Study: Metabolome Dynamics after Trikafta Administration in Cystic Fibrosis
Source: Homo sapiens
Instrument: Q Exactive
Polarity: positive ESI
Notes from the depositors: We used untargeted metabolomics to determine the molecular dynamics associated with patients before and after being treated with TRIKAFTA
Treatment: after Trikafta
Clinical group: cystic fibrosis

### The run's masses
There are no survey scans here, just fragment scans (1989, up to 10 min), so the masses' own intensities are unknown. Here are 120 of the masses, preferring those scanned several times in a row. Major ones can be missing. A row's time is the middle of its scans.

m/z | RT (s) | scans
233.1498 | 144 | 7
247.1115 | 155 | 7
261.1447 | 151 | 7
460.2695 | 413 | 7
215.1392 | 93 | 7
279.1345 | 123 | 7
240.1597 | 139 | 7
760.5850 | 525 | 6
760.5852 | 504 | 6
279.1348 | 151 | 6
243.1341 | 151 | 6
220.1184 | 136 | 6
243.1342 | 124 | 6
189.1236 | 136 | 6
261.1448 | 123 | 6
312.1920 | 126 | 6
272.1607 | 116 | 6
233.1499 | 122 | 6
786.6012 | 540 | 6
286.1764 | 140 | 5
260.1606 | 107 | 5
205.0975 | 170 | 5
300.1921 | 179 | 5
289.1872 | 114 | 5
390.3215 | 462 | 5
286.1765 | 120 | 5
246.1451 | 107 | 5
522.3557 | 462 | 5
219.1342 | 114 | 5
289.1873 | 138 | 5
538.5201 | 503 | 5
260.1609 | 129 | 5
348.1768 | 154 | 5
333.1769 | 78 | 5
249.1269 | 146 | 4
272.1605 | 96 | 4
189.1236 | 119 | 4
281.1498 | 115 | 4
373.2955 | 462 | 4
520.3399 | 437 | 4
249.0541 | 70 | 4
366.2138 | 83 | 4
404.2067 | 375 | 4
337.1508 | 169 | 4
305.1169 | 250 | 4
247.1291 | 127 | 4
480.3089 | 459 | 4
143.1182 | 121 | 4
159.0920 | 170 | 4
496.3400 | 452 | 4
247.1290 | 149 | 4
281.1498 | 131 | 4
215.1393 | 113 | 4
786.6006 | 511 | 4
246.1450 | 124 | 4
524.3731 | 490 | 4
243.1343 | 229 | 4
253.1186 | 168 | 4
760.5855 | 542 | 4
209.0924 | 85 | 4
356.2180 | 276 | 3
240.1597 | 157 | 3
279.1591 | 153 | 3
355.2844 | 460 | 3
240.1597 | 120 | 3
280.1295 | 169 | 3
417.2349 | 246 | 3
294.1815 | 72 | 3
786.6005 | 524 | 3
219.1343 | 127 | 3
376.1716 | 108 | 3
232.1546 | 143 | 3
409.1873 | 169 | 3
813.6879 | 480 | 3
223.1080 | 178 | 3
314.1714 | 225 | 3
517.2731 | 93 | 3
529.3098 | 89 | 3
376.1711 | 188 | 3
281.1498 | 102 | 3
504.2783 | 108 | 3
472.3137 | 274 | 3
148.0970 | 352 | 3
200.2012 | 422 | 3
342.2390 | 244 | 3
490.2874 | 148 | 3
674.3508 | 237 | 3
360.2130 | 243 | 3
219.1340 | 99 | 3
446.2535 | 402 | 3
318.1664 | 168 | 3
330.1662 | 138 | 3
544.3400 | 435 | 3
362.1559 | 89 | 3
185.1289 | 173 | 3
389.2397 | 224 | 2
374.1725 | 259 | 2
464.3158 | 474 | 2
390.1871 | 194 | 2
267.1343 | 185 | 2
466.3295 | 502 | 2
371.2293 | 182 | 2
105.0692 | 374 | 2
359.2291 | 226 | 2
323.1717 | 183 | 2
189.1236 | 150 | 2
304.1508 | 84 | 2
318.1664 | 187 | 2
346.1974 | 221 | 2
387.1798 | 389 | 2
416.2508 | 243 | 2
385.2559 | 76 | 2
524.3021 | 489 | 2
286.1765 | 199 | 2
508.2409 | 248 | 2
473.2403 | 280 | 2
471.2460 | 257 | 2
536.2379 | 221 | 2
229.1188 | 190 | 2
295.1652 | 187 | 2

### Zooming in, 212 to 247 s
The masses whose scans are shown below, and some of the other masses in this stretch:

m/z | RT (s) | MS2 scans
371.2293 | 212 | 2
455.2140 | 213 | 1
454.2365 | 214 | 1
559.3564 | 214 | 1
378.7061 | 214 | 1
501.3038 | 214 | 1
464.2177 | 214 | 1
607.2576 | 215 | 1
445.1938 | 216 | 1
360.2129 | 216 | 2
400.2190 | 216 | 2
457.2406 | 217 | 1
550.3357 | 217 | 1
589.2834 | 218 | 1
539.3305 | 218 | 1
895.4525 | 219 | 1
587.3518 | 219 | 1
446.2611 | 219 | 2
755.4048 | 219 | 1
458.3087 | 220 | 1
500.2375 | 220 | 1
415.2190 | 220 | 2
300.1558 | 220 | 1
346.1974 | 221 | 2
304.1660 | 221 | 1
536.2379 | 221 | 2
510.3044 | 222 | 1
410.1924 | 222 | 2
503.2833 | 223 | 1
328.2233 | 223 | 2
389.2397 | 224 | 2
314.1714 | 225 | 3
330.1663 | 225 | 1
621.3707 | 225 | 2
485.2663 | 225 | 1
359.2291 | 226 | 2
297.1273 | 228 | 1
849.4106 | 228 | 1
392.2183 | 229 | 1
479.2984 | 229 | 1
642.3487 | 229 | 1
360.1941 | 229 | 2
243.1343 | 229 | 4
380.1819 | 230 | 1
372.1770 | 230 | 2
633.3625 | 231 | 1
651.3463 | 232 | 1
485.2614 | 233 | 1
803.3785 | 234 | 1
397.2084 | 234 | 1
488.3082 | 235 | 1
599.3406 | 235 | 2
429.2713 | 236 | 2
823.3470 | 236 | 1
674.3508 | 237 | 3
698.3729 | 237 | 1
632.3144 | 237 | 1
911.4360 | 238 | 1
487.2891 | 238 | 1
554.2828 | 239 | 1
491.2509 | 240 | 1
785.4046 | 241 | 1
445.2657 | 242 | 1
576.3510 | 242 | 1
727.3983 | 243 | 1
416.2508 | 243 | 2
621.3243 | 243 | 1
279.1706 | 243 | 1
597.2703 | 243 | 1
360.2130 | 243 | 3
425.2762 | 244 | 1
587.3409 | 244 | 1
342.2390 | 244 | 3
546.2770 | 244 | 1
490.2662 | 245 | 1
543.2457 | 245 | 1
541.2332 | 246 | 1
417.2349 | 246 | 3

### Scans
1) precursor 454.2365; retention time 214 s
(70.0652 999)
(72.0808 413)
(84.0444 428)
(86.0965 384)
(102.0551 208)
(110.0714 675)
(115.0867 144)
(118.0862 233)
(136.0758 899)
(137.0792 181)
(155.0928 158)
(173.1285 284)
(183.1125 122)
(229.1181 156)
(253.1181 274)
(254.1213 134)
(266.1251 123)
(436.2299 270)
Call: Ion formula probably C21H33N4O7+. What was isolated is the M+1 isotope of that ion.

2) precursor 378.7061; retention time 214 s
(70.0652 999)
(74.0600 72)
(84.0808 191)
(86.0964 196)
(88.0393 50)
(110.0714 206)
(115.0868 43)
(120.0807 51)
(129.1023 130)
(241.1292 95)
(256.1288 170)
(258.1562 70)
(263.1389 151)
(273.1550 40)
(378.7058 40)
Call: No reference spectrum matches. No formula scored well. Small ions: 129.1023 C6H13N2O+, 120.0807 C8H10N+, 110.0714 C5H8N3+, 86.0964 C5H12N+, 84.0808 C5H10N+, 74.0600 C3H8NO+, 70.0652 C4H8N+.

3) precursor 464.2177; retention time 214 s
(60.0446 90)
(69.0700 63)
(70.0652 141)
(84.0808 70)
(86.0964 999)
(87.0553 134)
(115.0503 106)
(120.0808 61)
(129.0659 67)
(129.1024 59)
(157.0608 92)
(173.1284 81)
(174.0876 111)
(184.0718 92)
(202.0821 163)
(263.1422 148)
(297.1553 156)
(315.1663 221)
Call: C18H34N5O7S+; most likely C18H33N5O7S as [M+H]+. No structure assigned.
Peaks: 60.0446 = C2H6NO+; 69.0700 = C5H9+; 70.0652 = C4H8N+; 84.0808 = C5H10N+; 86.0964 = C5H12N+; 87.0553 = C3H7N2O+; 115.0503 = C4H7N2O2+; 120.0808 = C8H10N+; 129.0659 = C5H9N2O2+; 129.1024 = C6H13N2O+; 157.0608 = C6H9N2O3+; 173.1284 = C8H17N2O2+; 174.0876 = C6H12N3O3+; 184.0718 = C7H10N3O3+; 202.0821 = C7H12N3O4+; 263.1422 = C11H23N2O3S+; 297.1553 = C13H21N4O4+; 315.1663 = C13H23N4O5+
Possible structures for C18H33N5O7S [M+H]+ (probability): CCC(C)C(NC(=O)C(CO)NC(=O)C(N)CC(N)=O)C(=O)NC(CCSC)C(=O)O (in silico) (10%); CSCCC(NC(=O)C(CC(C)C)NC(=O)C(CO)NC(=O)C(N)CC(N)=O)C(=O)O (in silico) (6%); none of these (84%)

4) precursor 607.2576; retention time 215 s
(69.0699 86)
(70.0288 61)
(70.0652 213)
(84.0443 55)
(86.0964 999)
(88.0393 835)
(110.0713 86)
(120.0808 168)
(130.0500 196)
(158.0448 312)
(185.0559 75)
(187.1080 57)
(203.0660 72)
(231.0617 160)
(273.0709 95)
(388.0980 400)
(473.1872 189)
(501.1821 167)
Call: Ion formula probably C23H39N6O13+. Another ion of the same compound would help confirm this.
Peaks: 69.0699 = C5H9+; 70.0288 = C3H4NO+; 70.0652 = C4H8N+; 84.0443 = C4H6NO+; 86.0964 = C5H12N+; 88.0393 = C3H6NO2+; 110.0713 = C5H8N3+; 120.0808 = C8H10N+; 130.0500 = C5H8NO3+; 158.0448 = C6H8NO4+; 185.0559 = C7H9N2O4+; 187.1080 = C8H15N2O3+; 203.0660 = C7H11N2O5+; 388.0980 = C14H18N3O10+; 473.1872 = C19H29N4O10+; 501.1821 = C20H29N4O11+

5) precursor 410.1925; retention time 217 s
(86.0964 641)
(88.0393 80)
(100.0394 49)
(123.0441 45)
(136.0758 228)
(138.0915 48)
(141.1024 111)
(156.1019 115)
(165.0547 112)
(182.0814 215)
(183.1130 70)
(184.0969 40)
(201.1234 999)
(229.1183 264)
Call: Tentatively Asp-Ile-Tyr, CCC(C)C(NC(=O)C(N)CC(=O)O)C(=O)NC(Cc1ccc(O)cc1)C(=O)O or a related isomer (C19H27N3O7, [M+H]+).
Peaks: 86.0964 = C5H12N+; 88.0393 = C3H6NO2+; 100.0394 = C4H6NO2+; 123.0441 = C7H7O2+; 136.0758 = C8H10NO+; 138.0915 = C8H12NO+; 141.1024 = C7H13N2O+; 156.1019 = C8H14NO2+; 165.0547 = C9H9O3+; 182.0814 = C9H12NO3+; 183.1130 = C9H15N2O2+; 184.0969 = C9H14NO3+; 201.1234 = C9H17N2O3+; 229.1183 = C10H17N2O4+
Possible structures for C19H27N3O7 [M+H]+ (probability): Asp-Ile-Tyr, CCC(C)C(NC(=O)C(N)CC(=O)O)C(=O)NC(Cc1ccc(O)cc1)C(=O)O (32%); Asp-Leu-Tyr, CC(C)CC(NC(=O)C(N)CC(=O)O)C(=O)NC(Cc1ccc(O)cc1)C(=O)O (8%); none of these (60%)

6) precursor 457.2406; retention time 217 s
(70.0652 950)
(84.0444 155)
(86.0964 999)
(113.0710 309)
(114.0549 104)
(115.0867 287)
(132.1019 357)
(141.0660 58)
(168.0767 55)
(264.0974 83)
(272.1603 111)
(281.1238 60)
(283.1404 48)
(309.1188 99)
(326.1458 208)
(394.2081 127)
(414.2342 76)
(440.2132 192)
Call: Ion formula probably C19H33N6O7+.
Peaks: 70.0652 = C4H8N+; 84.0444 = C4H6NO+; 86.0964 = C5H12N+; 113.0710 = C5H9N2O+; 114.0549 = C5H8NO2+; 115.0867 = C5H11N2O+; 132.1019 = C6H14NO2+; 141.0660 = C6H9N2O2+; 168.0767 = C7H10N3O2+; 264.0974 = C12H14N3O4+; 272.1603 = C12H22N3O4+; 281.1238 = C12H17N4O4+; 283.1404 = C12H19N4O4+; 309.1188 = C13H17N4O5+; 326.1458 = C13H20N5O5+; 394.2081 = C18H28N5O5+ (loss of CH5NO2); 414.2342 = C18H32N5O6+ (loss of HNCO); 440.2132 = C19H30N5O7+ (loss of NH3)

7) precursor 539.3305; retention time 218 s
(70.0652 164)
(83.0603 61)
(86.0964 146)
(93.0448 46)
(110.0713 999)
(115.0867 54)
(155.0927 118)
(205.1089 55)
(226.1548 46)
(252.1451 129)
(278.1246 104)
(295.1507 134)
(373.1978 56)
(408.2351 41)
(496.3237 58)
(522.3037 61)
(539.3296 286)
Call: Ion formula probably C24H43N8O6+.
Peaks: 70.0652 = C4H8N+; 83.0603 = C4H7N2+; 86.0964 = C5H12N+; 93.0448 = C5H5N2+; 110.0713 = C5H8N3+; 115.0867 = C5H11N2O+; 155.0927 = C6H11N4O+; 205.1089 = C10H13N4O+; 226.1548 = C11H20N3O2+; 278.1246 = C12H16N5O3+; 295.1507 = C12H19N6O3+; 408.2351 = C18H30N7O4+; 496.3237 = C23H42N7O5+ (loss of HNCO); 522.3037 = C24H40N7O6+ (loss of NH3); 539.3296 = C24H43N8O6+ precursor

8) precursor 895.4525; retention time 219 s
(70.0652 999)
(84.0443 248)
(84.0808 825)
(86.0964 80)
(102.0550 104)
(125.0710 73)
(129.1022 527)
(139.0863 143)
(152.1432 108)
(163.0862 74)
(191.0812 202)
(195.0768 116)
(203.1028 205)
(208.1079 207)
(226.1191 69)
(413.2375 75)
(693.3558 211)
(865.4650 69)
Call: C39H63N10O14+; most likely C39H62N10O14 as [M+H]+. No structure assigned.
Peaks: 70.0652 = C4H8N+; 84.0443 = C4H6NO+; 84.0808 = C5H10N+; 86.0964 = C5H12N+; 102.0550 = C4H8NO2+; 125.0710 = C6H9N2O+; 129.1022 = C6H13N2O+; 139.0863 = C7H11N2O+; 152.1432 = C10H18N+; 163.0862 = C9H11N2O+; 191.0812 = C10H11N2O2+; 195.0768 = C9H11N2O3+; 203.1028 = C8H15N2O4+; 208.1079 = C10H14N3O2+; 226.1191 = C10H16N3O3+

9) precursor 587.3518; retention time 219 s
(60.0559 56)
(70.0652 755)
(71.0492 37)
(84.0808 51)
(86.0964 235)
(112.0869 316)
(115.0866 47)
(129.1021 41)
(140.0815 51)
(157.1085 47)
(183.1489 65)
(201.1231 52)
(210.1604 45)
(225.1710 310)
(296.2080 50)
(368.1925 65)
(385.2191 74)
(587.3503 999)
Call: C25H47N8O8+; most likely C25H46N8O8 as [M+H]+. No structure assigned.
Peaks: 70.0652 = C4H8N+; 71.0492 = C4H7O+; 84.0808 = C5H10N+; 86.0964 = C5H12N+; 112.0869 = C5H10N3+; 115.0866 = C5H11N2O+; 129.1021 = C6H13N2O+; 140.0815 = C6H10N3O+; 157.1085 = C6H13N4O+; 183.1489 = C10H19N2O+; 201.1231 = C9H17N2O3+; 210.1604 = C11H20N3O+; 225.1710 = C11H21N4O+; 368.1925 = C16H26N5O5+; 385.2191 = C16H29N6O5+; 587.3503 = C25H47N8O8+ precursor

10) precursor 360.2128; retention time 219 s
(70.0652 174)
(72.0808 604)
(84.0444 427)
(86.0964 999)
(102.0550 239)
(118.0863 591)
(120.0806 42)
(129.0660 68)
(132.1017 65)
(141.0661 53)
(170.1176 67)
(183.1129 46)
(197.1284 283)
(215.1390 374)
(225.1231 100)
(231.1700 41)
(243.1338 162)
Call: Tentatively Glu-Ile-Val, CCC(C)C(NC(=O)C(N)CCC(=O)O)C(=O)NC(C(=O)O)C(C)C or a related isomer (C16H29N3O6, [M+H]+).
Peaks: 70.0652 = C4H8N+; 72.0808 = C4H10N+; 84.0444 = C4H6NO+; 86.0964 = C5H12N+; 102.0550 = C4H8NO2+; 118.0863 = C5H12NO2+; 120.0806 = C8H10N+; 129.0660 = C5H9N2O2+; 132.1017 = C6H14NO2+; 141.0661 = C6H9N2O2+; 170.1176 = C9H16NO2+; 183.1129 = C9H15N2O2+; 197.1284 = C10H17N2O2+; 215.1390 = C10H19N2O3+; 225.1231 = C11H17N2O3+; 231.1700 = C11H23N2O3+; 243.1338 = C11H19N2O4+
Possible structures for C16H29N3O6 [M+H]+ (probability): Glu-Ile-Val, CCC(C)C(NC(=O)C(N)CCC(=O)O)C(=O)NC(C(=O)O)C(C)C (34%); Glu-Leu-Val, CC(C)CC(NC(=O)C(N)CCC(=O)O)C(=O)NC(C(=O)O)C(C)C (9%); none of these (57%)

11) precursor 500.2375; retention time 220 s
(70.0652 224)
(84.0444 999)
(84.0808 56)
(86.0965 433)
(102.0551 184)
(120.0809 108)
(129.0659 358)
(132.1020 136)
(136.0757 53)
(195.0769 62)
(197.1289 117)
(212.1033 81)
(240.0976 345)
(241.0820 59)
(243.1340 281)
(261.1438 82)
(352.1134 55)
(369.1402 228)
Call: C21H34N5O9+; most likely C21H33N5O9 as [M+H]+. No structure assigned.
Peaks: 70.0652 = C4H8N+; 84.0444 = C4H6NO+; 84.0808 = C5H10N+; 86.0965 = C5H12N+; 102.0551 = C4H8NO2+; 120.0809 = C8H10N+; 129.0659 = C5H9N2O2+; 132.1020 = C6H14NO2+; 136.0757 = C8H10NO+; 195.0769 = C9H11N2O3+; 197.1289 = C10H17N2O2+; 212.1033 = C9H14N3O3+; 240.0976 = C10H14N3O4+; 241.0820 = C10H13N2O5+; 243.1340 = C11H19N2O4+; 261.1438 = C11H21N2O5+; 352.1134 = C15H18N3O7+; 369.1402 = C15H21N4O7+

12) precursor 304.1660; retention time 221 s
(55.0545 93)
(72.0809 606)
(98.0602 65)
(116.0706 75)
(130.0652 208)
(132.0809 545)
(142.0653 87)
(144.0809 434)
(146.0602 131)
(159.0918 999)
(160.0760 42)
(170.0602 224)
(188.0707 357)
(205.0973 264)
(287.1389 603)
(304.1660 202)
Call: [M+H]+ of C16H21N3O3; probably Val-trp, CC(C)C(N)C(=O)NC(Cc1c[nH]c2ccccc12)C(=O)O or a near isomer.
Peaks: 55.0545 = C4H7+; 72.0809 = C4H10N+; 98.0602 = C5H8NO+; 116.0706 = C5H10NO2+; 130.0652 = C9H8N+; 132.0809 = C9H10N+; 142.0653 = C10H8N+; 144.0809 = C10H10N+; 146.0602 = C9H8NO+; 159.0918 = C10H11N2+; 160.0760 = C10H10NO+; 170.0602 = C11H8NO+; 188.0707 = C11H10NO2+; 205.0973 = C11H13N2O2+ (loss of C5H9NO); 287.1389 = C16H19N2O3+ (loss of NH3); 304.1660 = C16H22N3O3+ precursor

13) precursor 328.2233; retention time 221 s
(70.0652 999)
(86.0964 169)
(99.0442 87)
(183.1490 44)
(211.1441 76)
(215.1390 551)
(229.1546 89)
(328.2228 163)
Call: C16H30N3O4+; most likely C16H29N3O4 as [M+H]+. No structure assigned.
Peaks: 70.0652 = C4H8N+; 86.0964 = C5H12N+; 99.0442 = C5H7O2+; 183.1490 = C10H19N2O+; 211.1441 = C11H19N2O2+; 215.1390 = C10H19N2O3+; 229.1546 = C11H21N2O3+ (loss of C5H9NO); 328.2228 = C16H30N3O4+ precursor
Possible structures for C16H29N3O4 [M+H]+ (probability): Ile-Pro-Val, CCC(C)C(N)C(=O)N1CCCC1C(=O)NC(C(=O)O)C(C)C (28%); Leu-Pro-Val, CC(C)CC(N)C(=O)N1CCCC1C(=O)NC(C(=O)O)C(C)C (10%); CCC(C)C(NC(=O)C1CCCN1C(=O)C(N)C(C)C)C(=O)O (3%); none of these (59%)

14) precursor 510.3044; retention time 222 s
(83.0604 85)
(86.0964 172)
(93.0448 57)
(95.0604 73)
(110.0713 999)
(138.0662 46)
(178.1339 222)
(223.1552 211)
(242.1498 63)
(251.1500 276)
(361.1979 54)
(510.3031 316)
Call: C23H40N7O6+; most likely C23H39N7O6 as [M+H]+. No structure assigned.
Peaks: 83.0604 = C4H7N2+; 86.0964 = C5H12N+; 93.0448 = C5H5N2+; 95.0604 = C5H7N2+; 110.0713 = C5H8N3+; 138.0662 = C6H8N3O+; 178.1339 = C10H16N3+; 223.1552 = C11H19N4O+; 242.1498 = C11H20N3O3+; 361.1979 = C17H25N6O3+; 510.3031 = C23H40N7O6+ precursor

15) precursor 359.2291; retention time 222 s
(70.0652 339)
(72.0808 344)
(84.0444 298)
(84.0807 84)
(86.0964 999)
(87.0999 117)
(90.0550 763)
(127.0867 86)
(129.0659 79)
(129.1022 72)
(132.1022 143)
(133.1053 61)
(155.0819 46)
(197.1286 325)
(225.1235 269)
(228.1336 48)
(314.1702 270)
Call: Ion formula probably C16H31N4O5+.
Peaks: 70.0652 = C4H8N+; 72.0808 = C4H10N+; 84.0444 = C4H6NO+; 84.0807 = C5H10N+; 86.0964 = C5H12N+; 90.0550 = C3H8NO2+; 127.0867 = C6H11N2O+; 129.0659 = C5H9N2O2+; 129.1022 = C6H13N2O+; 132.1022 = C6H14NO2+; 155.0819 = C7H11N2O2+; 197.1286 = C10H17N2O2+; 225.1235 = C11H17N2O3+; 228.1336 = C10H18N3O3+; 314.1702 = C14H24N3O5+ (loss of C2H7N)

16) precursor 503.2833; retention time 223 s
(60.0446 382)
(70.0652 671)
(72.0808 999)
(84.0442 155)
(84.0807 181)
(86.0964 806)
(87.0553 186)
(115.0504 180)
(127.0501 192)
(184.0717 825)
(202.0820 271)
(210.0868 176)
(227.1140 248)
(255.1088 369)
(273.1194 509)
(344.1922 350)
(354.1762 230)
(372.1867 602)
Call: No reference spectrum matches. No formula scored well. Small ions: 127.0501 C5H7N2O2+, 115.0504 C4H7N2O2+, 87.0553 C3H7N2O+, 86.0964 C5H12N+, 84.0807 C5H10N+, 84.0442 C4H6NO+, 72.0808 C4H10N+, 70.0652 C4H8N+, 60.0446 C2H6NO+.

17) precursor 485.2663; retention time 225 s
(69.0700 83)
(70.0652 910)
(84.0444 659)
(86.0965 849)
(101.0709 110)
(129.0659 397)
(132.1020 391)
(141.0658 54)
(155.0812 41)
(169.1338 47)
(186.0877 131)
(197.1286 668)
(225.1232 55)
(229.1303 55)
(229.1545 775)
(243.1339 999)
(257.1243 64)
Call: Possibly a dimer of the ion at 243.1339. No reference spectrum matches. Candidate ion formulas, none certain: C27H37N2O6+ 0.10. Small ions: 141.0658 C6H9N2O2+, 132.1020 C6H14NO2+, 129.0659 C5H9N2O2+, 101.0709 C4H9N2O+, 86.0965 C5H12N+, 84.0444 C4H6NO+, 70.0652 C4H8N+, 69.0700 C5H9+.

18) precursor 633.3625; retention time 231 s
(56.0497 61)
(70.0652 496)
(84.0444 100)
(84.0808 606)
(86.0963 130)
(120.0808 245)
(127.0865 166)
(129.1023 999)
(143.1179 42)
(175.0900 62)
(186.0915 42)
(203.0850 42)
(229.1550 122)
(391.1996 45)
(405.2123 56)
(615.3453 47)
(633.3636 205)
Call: Ion formula probably C31H49N6O8+. This spectrum alone may not be enough to confirm it.
Peaks: 56.0497 = C3H6N+; 70.0652 = C4H8N+; 84.0444 = C4H6NO+; 84.0808 = C5H10N+; 86.0963 = C5H12N+; 120.0808 = C8H10N+; 127.0865 = C6H11N2O+; 129.1023 = C6H13N2O+; 143.1179 = C7H15N2O+; 186.0915 = C12H12NO+; 203.0850 = C16H11+; 229.1550 = C11H21N2O3+; 405.2123 = C20H29N4O5+; 633.3636 = C31H49N6O8+ precursor

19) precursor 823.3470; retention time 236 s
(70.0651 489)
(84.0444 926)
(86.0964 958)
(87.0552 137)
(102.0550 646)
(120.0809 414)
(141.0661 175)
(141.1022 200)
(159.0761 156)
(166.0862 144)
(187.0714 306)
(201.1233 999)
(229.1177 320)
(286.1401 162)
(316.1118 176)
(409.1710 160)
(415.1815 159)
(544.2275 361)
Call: Tentatively CC(C)CC(NC(=O)C(N)CC(=O)O)C(=O)NCC(=O)NC(CCC(=O)O)C(=O)NC(CCC(=O)O)C(=O)NC(CC(N)=O)C(=O)NC(Cc1ccccc1)C(=O)O or a related isomer (C35H50N8O15, [M+H]+).
Peaks: 70.0651 = C4H8N+; 84.0444 = C4H6NO+; 86.0964 = C5H12N+; 87.0552 = C3H7N2O+; 102.0550 = C4H8NO2+; 120.0809 = C8H10N+; 141.0661 = C6H9N2O2+; 141.1022 = C7H13N2O+; 159.0761 = C6H11N2O3+; 166.0862 = C9H12NO2+; 187.0714 = C7H11N2O4+; 201.1233 = C9H17N2O3+; 229.1177 = C10H17N2O4+; 316.1118 = C24H14N+

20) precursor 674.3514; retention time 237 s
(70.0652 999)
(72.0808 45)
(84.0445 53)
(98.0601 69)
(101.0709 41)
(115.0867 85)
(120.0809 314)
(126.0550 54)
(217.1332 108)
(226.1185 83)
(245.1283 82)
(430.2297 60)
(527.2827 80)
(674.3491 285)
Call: Tentatively CC(C)C(NC(=O)C(CO)NC(=O)C(CCC(N)=O)NC(=O)C1CCCN1C(=O)C1CCCN1C(=O)C(N)Cc1ccccc1)C(=O)O or a related isomer (C32H47N7O9, [M+H]+).
Peaks: 70.0652 = C4H8N+; 72.0808 = C4H10N+; 84.0445 = C4H6NO+; 98.0601 = C5H8NO+; 101.0709 = C4H9N2O+; 115.0867 = C5H11N2O+; 120.0809 = C8H10N+; 126.0550 = C6H8NO2+; 217.1332 = C13H17N2O+; 226.1185 = C10H16N3O3+; 245.1283 = C14H17N2O2+; 430.2297 = C18H32N5O7+; 527.2827 = C23H39N6O8+; 674.3491 = C32H48N7O9+ precursor

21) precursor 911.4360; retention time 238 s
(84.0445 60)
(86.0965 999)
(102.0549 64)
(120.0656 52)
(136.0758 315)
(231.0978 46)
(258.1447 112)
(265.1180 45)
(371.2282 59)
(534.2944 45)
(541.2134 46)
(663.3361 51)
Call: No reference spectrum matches. No formula scored well. Small ions: 136.0758 C8H10NO+, 120.0656 C4H10NO3+, 102.0549 C4H8NO2+, 86.0965 C5H12N+, 84.0445 C4H6NO+.

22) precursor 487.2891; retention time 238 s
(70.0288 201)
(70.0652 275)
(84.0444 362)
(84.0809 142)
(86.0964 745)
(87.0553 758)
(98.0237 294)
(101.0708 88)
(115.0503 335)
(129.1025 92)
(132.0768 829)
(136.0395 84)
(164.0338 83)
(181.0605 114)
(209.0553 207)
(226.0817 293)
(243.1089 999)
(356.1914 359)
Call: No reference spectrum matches. No formula scored well. Small ions: 129.1025 C6H13N2O+, 115.0503 C4H7N2O2+, 101.0708 C4H9N2O+, 98.0237 C4H4NO2+, 87.0553 C3H7N2O+, 86.0964 C5H12N+, 84.0809 C5H10N+, 84.0444 C4H6NO+, 70.0652 C4H8N+, 70.0288 C3H4NO+.

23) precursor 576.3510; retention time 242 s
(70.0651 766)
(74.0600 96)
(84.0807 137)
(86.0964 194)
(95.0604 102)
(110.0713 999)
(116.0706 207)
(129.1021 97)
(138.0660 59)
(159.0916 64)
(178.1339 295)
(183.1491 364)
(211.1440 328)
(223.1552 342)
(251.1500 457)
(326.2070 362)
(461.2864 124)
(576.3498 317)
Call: C28H46N7O6+; most likely C28H45N7O6 as [M+H]+. No structure assigned.
Peaks: 70.0651 = C4H8N+; 74.0600 = C3H8NO+; 84.0807 = C5H10N+; 86.0964 = C5H12N+; 95.0604 = C5H7N2+; 110.0713 = C5H8N3+; 116.0706 = C5H10NO2+; 129.1021 = C6H13N2O+; 138.0660 = C6H8N3O+; 159.0916 = C10H11N2+; 178.1339 = C10H16N3+; 183.1491 = C10H19N2O+; 211.1440 = C11H19N2O2+; 223.1552 = C11H19N4O+; 326.2070 = C16H28N3O4+; 461.2864 = C23H37N6O4+; 576.3498 = C28H46N7O6+ precursor

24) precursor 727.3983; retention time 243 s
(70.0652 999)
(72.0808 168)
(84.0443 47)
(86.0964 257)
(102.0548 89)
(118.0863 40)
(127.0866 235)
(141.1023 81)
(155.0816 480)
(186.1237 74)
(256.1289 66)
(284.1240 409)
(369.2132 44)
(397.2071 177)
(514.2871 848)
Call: Ion formula probably C32H55N8O11+.
Peaks: 70.0652 = C4H8N+; 72.0808 = C4H10N+; 84.0443 = C4H6NO+; 86.0964 = C5H12N+; 102.0548 = C4H8NO2+; 118.0863 = C5H12NO2+; 127.0866 = C6H11N2O+; 141.1023 = C7H13N2O+; 155.0816 = C7H11N2O2+; 186.1237 = C8H16N3O2+; 256.1289 = C11H18N3O4+; 284.1240 = C12H18N3O5+; 514.2871 = C23H40N5O8+

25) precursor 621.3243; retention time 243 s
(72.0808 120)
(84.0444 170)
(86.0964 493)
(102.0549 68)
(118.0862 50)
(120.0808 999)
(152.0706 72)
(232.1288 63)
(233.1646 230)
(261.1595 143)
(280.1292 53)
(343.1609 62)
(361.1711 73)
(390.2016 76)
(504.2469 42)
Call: C29H45N6O9+; most likely C29H44N6O9 as [M+H]+. No structure assigned. Likely class: Carboxylic acids and derivatives.
Peaks: 72.0808 = C4H10N+; 84.0444 = C4H6NO+; 86.0964 = C5H12N+; 102.0549 = C4H8NO2+; 118.0862 = C5H12NO2+; 120.0808 = C8H10N+; 152.0706 = C8H10NO2+; 232.1288 = C9H18N3O4+; 233.1646 = C14H21N2O+; 261.1595 = C15H21N2O2+; 280.1292 = C13H18N3O4+; 343.1609 = C14H23N4O6+; 361.1711 = C14H25N4O7+; 390.2016 = C20H28N3O5+
Possible structures for C29H44N6O9 [M+H]+ (probability): CC(C)CC(NC(=O)C(N)Cc1ccccc1)C(=O)NC(CCC(=O)O)C(=O)NC(CC(N)=O)C(=O)NC(C(=O)O)C(C)C (in silico) (17%); none of these (83%)

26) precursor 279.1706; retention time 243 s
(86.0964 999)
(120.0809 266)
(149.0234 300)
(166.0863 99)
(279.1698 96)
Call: C15H23N2O3+; most likely C15H22N2O3 as [M+H]+. No structure assigned. Likely class: Carboxylic acids and derivatives.
Peaks: 86.0964 = C5H12N+; 120.0809 = C8H10N+; 149.0234 = C8H5O3+; 166.0863 = C9H12NO2+; 279.1698 = C15H23N2O3+ precursor
Possible structures for C15H22N2O3 [M+H]+ (probability): H-Ile-Phe, CCC(C)C(N)C(=O)NC(Cc1ccccc1)C(=O)O (17%); H-Leu-Phe-OH, CC(C)CC(N)C(=O)NC(Cc1ccccc1)C(=O)O (6%); none of these (77%)

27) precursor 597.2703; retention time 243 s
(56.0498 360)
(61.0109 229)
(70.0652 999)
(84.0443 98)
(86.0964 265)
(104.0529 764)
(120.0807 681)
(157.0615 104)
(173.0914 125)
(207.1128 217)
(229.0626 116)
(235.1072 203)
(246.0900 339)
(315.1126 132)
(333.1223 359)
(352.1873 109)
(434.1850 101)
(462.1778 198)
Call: C26H41N6O8S+; most likely C26H40N6O8S as [M+H]+. No structure assigned. Likely class: Carboxylic acids and derivatives.
Peaks: 56.0498 = C3H6N+; 61.0109 = C2H5S+; 70.0652 = C4H8N+; 84.0443 = C4H6NO+; 86.0964 = C5H12N+; 104.0529 = C4H10NS+; 120.0807 = C8H10N+; 157.0615 = C6H9N2O3+; 173.0914 = C7H13N2O3+; 207.1128 = C11H15N2O2+; 235.1072 = C12H15N2O3+; 333.1223 = C12H21N4O5S+; 352.1873 = C17H26N3O5+; 462.1778 = C18H30N4O8S+•
Possible structures for C26H40N6O8S [M+H]+ (probability): CSCCC(N)C(=O)NC(CC(N)=O)C(=O)NC(CO)C(=O)NC(Cc1ccccc1)C(=O)NC(C(=O)O)C(C)C (in silico) (19%); none of these (81%)

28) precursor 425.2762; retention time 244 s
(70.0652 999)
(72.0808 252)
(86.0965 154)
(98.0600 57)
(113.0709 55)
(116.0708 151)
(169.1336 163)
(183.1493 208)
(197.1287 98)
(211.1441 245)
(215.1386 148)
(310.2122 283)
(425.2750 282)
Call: C21H37N4O5+; most likely C21H36N4O5 as [M+H]+. No structure assigned.
Peaks: 70.0652 = C4H8N+; 72.0808 = C4H10N+; 86.0965 = C5H12N+; 98.0600 = C5H8NO+; 113.0709 = C5H9N2O+; 116.0708 = C5H10NO2+; 169.1336 = C9H17N2O+; 183.1493 = C10H19N2O+; 197.1287 = C10H17N2O2+; 211.1441 = C11H19N2O2+; 215.1386 = C10H19N2O3+; 310.2122 = C16H28N3O3+; 425.2750 = C21H37N4O5+ precursor
Possible structures for C21H36N4O5 [M+H]+ (probability): CC(C)CC(N)C(=O)N1CCCC1C(=O)NC(C(=O)N1CCCC1C(=O)O)C(C)C (in silico) (11%); CCC(C)C(N)C(=O)N1CCCC1C(=O)NC(C(=O)N1CCCC1C(=O)O)C(C)C (in silico) (3%); none of these (86%)

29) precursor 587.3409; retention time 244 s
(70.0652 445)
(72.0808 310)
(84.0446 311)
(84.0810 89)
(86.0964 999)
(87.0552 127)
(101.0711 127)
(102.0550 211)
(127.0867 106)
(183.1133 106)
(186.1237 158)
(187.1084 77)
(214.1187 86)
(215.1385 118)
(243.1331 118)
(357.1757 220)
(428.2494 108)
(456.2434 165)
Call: C26H47N6O9+; most likely C26H46N6O9 as [M+H]+. No structure assigned.
Peaks: 70.0652 = C4H8N+; 72.0808 = C4H10N+; 84.0446 = C4H6NO+; 84.0810 = C5H10N+; 86.0964 = C5H12N+; 87.0552 = C3H7N2O+; 101.0711 = C4H9N2O+; 102.0550 = C4H8NO2+; 127.0867 = C6H11N2O+; 183.1133 = C9H15N2O2+; 186.1237 = C8H16N3O2+; 187.1084 = C8H15N2O3+; 214.1187 = C9H16N3O3+; 215.1385 = C10H19N2O3+; 243.1331 = C11H19N2O4+; 357.1757 = C15H25N4O6+; 428.2494 = C19H34N5O6+

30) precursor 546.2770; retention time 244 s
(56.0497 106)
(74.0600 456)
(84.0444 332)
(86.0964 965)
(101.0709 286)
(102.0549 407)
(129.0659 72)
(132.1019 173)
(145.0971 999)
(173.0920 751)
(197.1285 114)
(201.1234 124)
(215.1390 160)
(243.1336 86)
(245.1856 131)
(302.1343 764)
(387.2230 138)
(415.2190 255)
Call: C23H40N5O10+; most likely C23H39N5O10 as [M+H]+. No structure assigned.
Peaks: 56.0497 = C3H6N+; 74.0600 = C3H8NO+; 84.0444 = C4H6NO+; 86.0964 = C5H12N+; 101.0709 = C4H9N2O+; 102.0549 = C4H8NO2+; 129.0659 = C5H9N2O2+; 132.1019 = C6H14NO2+; 145.0971 = C6H13N2O2+; 173.0920 = C7H13N2O3+; 197.1285 = C10H17N2O2+; 201.1234 = C9H17N2O3+; 215.1390 = C10H19N2O3+; 243.1336 = C11H19N2O4+; 245.1856 = C12H25N2O3+; 302.1343 = C12H20N3O6+; 415.2190 = C18H31N4O7+

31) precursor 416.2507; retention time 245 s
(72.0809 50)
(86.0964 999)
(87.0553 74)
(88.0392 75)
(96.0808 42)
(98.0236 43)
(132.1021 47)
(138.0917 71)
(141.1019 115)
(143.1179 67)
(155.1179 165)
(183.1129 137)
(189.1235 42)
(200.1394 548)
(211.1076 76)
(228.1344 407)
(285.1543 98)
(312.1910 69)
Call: C18H34N5O6+; most likely C18H33N5O6 as [M+H]+. No structure assigned.
Peaks: 72.0809 = C4H10N+; 86.0964 = C5H12N+; 87.0553 = C3H7N2O+; 88.0392 = C3H6NO2+; 96.0808 = C6H10N+; 98.0236 = C4H4NO2+; 132.1021 = C6H14NO2+; 138.0917 = C8H12NO+; 141.1019 = C7H13N2O+; 143.1179 = C7H15N2O+; 155.1179 = C8H15N2O+; 183.1129 = C9H15N2O2+; 189.1235 = C8H17N2O3+; 200.1394 = C9H18N3O2+; 211.1076 = C10H15N2O3+; 228.1344 = C10H18N3O3+; 312.1910 = C15H26N3O4+

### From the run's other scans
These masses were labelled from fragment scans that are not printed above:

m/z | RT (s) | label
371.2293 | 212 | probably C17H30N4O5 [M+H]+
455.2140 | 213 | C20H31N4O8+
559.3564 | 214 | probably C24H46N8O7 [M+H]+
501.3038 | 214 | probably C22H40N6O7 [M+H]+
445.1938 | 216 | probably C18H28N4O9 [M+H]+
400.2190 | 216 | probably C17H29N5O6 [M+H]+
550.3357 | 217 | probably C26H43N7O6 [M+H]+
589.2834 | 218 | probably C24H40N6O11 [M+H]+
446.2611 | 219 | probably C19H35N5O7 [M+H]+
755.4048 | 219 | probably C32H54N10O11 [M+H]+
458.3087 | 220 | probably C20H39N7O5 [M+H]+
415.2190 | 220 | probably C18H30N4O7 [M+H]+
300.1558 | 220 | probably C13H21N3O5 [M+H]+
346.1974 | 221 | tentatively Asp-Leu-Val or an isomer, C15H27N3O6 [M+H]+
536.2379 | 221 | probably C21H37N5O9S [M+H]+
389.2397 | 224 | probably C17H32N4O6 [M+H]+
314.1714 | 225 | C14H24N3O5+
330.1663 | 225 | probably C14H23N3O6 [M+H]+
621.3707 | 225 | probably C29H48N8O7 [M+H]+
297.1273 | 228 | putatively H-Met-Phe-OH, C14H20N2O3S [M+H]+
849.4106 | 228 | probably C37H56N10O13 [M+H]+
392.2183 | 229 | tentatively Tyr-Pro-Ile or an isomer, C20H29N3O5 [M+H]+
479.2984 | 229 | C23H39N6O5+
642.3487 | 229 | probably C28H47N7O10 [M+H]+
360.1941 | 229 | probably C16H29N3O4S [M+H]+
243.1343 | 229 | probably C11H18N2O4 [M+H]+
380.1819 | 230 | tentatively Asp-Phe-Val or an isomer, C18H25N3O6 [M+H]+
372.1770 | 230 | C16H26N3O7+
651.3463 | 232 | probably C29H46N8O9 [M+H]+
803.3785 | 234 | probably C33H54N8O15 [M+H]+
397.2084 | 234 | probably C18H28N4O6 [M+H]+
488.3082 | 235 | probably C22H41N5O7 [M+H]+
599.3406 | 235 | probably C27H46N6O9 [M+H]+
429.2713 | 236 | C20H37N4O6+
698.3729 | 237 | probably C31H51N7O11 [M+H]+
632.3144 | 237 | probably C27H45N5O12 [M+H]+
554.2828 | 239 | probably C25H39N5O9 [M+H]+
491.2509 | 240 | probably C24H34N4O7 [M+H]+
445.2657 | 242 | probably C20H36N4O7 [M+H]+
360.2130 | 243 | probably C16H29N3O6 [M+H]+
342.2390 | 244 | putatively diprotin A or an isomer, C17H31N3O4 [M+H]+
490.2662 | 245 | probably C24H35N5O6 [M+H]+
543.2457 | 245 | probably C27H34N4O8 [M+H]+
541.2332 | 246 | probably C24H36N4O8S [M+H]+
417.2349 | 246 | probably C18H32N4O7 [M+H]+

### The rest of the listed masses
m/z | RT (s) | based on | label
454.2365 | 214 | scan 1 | perhaps an isotope peak of C21H33N4O7+
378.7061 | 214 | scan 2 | unknown
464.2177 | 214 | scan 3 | probably C18H33N5O7S [M+H]+
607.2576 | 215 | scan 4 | tentatively C23H39N6O13+
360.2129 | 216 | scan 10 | tentatively Glu-Ile-Val or an isomer, C16H29N3O6 [M+H]+
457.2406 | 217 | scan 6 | tentatively C19H33N6O7+
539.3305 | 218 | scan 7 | tentatively C24H43N8O6+
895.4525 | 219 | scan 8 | probably C39H62N10O14 [M+H]+
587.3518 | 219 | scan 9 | probably C25H46N8O8 [M+H]+
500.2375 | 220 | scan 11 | probably C21H33N5O9 [M+H]+
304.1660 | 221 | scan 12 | likely Val-trp or an isomer, C16H21N3O3 [M+H]+
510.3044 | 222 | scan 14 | probably C23H39N7O6 [M+H]+
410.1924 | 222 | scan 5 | tentatively Asp-Ile-Tyr or an isomer, C19H27N3O7 [M+H]+
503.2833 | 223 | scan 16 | unknown
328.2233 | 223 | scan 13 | probably C16H29N3O4 [M+H]+
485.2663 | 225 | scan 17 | unknown
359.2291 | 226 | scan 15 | tentatively C16H31N4O5+
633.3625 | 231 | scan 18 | tentatively C31H49N6O8+
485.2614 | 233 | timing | probably [2M+H]+ of the molecule that gives 243.1343 (C11H18N2O4)
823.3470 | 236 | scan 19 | tentatively CC(C)CC(NC(=O)C(N)CC(=O)O)C(=O)NCC(=O)NC(CCC(=O)O)C(=O)NC(CCC(=O)O)C(=O)NC(CC(N)=O)C(=O)NC(Cc1ccccc1)C(=O)O or an isomer, C35H50N8O15 [M+H]+
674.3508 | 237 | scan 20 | tentatively CC(C)C(NC(=O)C(CO)NC(=O)C(CCC(N)=O)NC(=O)C1CCCN1C(=O)C1CCCN1C(=O)C(N)Cc1ccccc1)C(=O)O or an isomer, C32H47N7O9 [M+H]+
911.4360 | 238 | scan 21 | unknown
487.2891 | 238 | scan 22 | unknown
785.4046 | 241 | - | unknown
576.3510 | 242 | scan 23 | probably C28H45N7O6 [M+H]+
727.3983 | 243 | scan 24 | tentatively C32H55N8O11+
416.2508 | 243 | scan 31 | probably C18H33N5O6 [M+H]+
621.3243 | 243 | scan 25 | probably C29H44N6O9 [M+H]+
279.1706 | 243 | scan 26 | probably C15H22N2O3 [M+H]+
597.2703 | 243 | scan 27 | probably C26H40N6O8S [M+H]+
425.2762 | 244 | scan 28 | probably C21H36N4O5 [M+H]+
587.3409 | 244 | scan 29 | probably C26H46N6O9 [M+H]+
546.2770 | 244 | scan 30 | probably C23H39N5O10 [M+H]+

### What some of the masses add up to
- At 229 s, 2 masses probably come from one molecule, C11H18N2O4: 243.1343 [M+H]+ and 485.2614 [2M+H]+.